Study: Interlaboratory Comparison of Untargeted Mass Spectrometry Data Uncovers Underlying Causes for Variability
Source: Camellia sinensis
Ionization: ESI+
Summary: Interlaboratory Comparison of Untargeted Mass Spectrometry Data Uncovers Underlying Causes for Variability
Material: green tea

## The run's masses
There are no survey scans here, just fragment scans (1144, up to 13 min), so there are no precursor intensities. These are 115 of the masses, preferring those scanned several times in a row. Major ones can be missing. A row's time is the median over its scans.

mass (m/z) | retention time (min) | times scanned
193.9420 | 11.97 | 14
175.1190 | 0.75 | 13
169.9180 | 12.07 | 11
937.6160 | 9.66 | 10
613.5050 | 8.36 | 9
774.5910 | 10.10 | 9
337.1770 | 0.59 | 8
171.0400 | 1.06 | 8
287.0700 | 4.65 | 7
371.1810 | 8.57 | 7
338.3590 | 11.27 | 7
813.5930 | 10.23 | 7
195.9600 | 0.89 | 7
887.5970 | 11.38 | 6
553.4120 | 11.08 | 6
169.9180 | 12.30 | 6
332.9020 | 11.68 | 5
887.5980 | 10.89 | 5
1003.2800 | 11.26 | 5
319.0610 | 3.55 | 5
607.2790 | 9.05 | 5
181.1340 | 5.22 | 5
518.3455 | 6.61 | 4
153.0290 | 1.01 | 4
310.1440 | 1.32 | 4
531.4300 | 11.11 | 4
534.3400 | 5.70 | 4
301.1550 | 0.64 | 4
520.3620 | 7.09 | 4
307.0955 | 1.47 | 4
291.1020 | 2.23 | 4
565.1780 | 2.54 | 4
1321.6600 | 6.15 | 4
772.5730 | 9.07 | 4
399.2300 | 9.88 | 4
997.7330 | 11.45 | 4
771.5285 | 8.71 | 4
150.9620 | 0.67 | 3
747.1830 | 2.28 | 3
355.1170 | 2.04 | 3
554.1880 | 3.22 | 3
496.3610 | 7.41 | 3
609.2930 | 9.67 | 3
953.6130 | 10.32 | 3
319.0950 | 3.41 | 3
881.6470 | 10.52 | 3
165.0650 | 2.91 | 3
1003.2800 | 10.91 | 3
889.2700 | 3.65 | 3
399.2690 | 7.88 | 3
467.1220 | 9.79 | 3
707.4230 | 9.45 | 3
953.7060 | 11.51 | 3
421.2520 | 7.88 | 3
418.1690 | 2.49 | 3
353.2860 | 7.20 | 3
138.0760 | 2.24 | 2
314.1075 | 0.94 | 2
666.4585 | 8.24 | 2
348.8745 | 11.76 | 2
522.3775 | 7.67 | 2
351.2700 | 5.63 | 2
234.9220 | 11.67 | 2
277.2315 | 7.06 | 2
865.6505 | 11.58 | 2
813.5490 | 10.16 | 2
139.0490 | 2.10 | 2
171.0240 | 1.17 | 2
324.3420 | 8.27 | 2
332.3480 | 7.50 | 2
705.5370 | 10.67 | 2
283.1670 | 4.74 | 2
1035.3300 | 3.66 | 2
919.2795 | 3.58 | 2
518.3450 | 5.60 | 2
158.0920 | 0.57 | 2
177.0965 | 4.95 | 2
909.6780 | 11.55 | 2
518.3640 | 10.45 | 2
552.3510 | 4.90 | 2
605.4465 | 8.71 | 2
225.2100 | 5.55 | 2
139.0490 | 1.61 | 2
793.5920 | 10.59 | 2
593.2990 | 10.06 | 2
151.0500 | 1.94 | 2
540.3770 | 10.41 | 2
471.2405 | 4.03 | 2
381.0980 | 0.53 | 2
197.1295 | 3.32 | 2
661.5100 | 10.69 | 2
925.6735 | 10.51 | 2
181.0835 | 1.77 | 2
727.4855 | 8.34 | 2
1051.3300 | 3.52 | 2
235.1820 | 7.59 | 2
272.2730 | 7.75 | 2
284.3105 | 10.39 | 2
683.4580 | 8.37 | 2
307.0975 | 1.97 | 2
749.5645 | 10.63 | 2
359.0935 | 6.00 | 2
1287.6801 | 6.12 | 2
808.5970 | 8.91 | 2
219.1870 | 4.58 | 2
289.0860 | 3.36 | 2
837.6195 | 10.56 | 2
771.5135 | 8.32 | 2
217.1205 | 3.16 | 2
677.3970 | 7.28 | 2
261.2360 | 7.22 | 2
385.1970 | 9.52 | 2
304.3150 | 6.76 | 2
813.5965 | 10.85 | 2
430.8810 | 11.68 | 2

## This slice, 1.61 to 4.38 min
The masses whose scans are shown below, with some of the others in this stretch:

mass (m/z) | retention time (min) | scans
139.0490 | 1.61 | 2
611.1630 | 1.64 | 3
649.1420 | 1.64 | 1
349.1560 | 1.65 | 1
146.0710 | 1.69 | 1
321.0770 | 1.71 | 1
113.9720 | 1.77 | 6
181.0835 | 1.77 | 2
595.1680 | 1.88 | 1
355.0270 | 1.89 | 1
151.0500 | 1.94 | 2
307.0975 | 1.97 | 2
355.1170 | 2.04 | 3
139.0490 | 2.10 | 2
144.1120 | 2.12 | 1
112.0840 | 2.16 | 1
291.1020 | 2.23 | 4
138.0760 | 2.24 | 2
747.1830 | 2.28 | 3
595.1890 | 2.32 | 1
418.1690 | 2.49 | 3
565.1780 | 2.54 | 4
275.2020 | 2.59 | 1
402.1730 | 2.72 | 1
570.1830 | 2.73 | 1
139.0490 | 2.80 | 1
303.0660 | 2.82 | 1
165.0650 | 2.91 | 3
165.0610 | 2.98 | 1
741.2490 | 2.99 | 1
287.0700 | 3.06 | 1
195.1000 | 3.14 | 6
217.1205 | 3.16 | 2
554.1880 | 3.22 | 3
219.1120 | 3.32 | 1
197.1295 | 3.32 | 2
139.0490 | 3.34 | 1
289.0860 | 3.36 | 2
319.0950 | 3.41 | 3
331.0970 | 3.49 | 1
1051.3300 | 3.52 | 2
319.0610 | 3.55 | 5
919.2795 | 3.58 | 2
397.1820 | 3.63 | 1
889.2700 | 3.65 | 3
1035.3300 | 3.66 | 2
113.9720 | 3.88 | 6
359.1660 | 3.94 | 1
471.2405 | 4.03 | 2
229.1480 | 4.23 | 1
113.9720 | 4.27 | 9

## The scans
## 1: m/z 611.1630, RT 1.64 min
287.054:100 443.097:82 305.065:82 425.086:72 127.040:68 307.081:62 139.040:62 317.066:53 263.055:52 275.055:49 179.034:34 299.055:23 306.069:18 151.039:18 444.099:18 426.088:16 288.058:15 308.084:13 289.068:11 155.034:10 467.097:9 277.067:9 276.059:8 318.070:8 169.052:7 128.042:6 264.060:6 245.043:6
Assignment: Ion formula probably C27H31O16+. This scan alone may not settle the call.

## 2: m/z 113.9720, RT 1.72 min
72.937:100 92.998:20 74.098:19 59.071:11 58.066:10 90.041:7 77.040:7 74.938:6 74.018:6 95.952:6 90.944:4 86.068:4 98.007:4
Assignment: Reads as inorganic or metal-containing ion. This scan alone may not settle the call.

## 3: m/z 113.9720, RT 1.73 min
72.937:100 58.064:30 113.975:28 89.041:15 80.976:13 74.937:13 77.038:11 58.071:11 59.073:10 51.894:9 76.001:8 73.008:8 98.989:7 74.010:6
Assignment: Reads as inorganic or metal-containing ion.

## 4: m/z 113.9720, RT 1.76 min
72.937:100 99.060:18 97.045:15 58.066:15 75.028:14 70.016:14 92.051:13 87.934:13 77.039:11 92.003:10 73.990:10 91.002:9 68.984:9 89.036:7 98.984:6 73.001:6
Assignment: Reads as inorganic or metal-containing ion. This scan alone may not settle the call.

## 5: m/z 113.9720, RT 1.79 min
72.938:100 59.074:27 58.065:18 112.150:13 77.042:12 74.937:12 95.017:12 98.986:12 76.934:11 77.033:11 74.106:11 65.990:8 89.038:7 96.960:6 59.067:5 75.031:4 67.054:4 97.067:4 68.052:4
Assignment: Reads as inorganic or metal-containing ion. This scan alone may not settle the call.

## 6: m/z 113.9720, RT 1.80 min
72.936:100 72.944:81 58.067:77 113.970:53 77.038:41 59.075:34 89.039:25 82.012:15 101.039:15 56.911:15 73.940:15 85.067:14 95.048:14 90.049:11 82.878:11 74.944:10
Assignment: Reads as inorganic or metal-containing ion. This scan alone may not settle the call.

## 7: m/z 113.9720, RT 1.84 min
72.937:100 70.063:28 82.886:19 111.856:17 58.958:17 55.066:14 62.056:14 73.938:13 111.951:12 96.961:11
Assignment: Reads as inorganic or metal-containing ion.

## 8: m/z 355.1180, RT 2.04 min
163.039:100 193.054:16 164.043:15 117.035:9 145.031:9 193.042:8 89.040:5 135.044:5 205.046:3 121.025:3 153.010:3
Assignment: Ion formula probably C20H19O6+. This scan alone may not settle the call.

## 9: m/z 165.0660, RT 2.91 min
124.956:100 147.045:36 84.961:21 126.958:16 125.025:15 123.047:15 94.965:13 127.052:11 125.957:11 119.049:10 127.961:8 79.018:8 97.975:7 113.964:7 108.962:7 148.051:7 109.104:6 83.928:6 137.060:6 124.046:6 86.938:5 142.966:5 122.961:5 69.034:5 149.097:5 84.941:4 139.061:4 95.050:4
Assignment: Reads as inorganic or metal-containing ion. This scan alone may not settle the call.

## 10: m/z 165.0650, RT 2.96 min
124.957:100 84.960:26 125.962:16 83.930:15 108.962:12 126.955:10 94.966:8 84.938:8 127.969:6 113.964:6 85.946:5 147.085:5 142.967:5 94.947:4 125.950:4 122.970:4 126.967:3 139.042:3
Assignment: Reads as inorganic or metal-containing ion. This scan alone may not settle the call.

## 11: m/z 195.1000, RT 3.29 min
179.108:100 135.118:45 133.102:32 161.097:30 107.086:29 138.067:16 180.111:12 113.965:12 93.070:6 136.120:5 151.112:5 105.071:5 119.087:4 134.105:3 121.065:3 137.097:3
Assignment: Ion formula probably C11H15O3+. This scan alone may not settle the call.

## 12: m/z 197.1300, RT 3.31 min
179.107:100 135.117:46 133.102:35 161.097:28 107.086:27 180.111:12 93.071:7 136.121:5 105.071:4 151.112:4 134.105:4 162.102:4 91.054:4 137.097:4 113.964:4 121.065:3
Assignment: Ion formula probably C10H17N2O2+.

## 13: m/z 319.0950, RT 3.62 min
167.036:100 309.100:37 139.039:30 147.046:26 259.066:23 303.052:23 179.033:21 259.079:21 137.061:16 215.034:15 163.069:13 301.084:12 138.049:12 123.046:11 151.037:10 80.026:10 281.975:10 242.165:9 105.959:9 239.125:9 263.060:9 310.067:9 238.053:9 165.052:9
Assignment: Ion formula probably C20H15O4+. This scan alone may not settle the call.

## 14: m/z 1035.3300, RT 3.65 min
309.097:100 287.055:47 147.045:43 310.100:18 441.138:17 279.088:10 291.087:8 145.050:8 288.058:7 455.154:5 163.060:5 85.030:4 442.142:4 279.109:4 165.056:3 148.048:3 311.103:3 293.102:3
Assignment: Ion formula probably C48H59O25+.

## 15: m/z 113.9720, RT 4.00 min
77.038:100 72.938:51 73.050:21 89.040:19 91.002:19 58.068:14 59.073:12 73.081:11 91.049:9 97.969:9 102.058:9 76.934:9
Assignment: Reads as inorganic or metal-containing ion. This scan alone may not settle the call.

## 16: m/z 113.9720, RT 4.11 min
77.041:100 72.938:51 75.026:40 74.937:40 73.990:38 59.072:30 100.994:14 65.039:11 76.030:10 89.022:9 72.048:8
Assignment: Reads as inorganic or metal-containing ion. This scan alone may not settle the call.

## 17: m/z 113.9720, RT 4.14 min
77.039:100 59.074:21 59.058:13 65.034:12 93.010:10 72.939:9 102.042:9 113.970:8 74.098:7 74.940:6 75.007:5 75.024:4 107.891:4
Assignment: Reads as inorganic or metal-containing ion. This scan alone may not settle the call.

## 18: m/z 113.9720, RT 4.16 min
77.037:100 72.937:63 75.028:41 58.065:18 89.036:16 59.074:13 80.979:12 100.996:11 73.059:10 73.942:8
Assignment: Reads as inorganic or metal-containing ion. This scan alone may not settle the call.

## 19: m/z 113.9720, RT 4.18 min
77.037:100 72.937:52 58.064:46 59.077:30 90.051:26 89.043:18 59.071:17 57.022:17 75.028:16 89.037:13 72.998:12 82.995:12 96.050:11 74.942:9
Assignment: Reads as inorganic or metal-containing ion. This scan alone may not settle the call.

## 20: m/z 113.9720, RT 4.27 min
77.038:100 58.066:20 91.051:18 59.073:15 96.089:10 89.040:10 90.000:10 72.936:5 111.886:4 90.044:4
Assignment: Reads as inorganic or metal-containing ion. This scan alone may not settle the call.

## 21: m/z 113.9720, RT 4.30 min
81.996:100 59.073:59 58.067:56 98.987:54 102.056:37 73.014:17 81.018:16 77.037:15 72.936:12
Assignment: Reads as inorganic or metal-containing ion. This scan alone may not settle the call.

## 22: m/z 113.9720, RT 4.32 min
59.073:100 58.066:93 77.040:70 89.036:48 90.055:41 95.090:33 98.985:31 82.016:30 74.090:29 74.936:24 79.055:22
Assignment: Reads as inorganic or metal-containing ion. This scan alone may not settle the call.

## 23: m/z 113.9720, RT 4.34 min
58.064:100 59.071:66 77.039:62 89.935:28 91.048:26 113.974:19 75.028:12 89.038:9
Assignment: Reads as inorganic or metal-containing ion. This scan alone may not settle the call.

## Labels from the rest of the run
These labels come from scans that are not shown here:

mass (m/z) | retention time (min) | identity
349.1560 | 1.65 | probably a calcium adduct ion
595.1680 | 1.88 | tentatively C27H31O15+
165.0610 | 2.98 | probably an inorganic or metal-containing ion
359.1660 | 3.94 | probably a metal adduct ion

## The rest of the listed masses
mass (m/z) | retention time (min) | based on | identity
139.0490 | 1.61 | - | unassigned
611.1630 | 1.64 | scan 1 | tentatively C27H31O16+
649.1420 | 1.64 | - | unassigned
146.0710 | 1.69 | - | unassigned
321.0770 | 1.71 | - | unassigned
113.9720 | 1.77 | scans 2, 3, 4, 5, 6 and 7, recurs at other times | probably an inorganic or metal-containing ion (perhaps background, or a peak's tail)
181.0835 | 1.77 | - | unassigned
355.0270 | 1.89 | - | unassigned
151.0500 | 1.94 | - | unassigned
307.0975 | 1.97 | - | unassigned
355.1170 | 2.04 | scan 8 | tentatively C20H19O6+
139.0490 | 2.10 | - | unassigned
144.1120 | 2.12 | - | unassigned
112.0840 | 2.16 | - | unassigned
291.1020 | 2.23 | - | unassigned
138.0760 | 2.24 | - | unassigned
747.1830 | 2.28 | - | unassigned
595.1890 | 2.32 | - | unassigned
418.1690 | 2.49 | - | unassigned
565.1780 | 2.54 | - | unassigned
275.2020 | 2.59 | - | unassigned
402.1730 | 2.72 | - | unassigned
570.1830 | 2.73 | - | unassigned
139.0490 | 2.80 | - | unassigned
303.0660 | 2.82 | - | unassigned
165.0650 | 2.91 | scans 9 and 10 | probably an inorganic or metal-containing ion
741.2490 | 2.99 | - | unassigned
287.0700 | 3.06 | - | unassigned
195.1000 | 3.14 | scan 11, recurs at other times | tentatively C11H15O3+ (perhaps background, or a peak's tail)
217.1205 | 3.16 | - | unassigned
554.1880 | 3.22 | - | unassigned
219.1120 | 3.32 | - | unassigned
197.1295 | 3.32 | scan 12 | tentatively C10H17N2O2+
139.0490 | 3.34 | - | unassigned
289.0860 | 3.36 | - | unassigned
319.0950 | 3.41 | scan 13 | tentatively C20H15O4+
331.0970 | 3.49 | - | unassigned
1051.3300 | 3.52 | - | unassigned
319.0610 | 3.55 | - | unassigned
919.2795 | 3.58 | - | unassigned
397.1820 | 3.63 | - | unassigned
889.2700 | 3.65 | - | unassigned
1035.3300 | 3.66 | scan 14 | tentatively C48H59O25+
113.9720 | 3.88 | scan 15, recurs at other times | probably an inorganic or metal-containing ion (perhaps background, or a peak's tail)
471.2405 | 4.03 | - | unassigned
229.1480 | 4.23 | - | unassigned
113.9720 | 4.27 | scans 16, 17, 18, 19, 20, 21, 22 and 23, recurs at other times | probably an inorganic or metal-containing ion (perhaps background, or a peak's tail)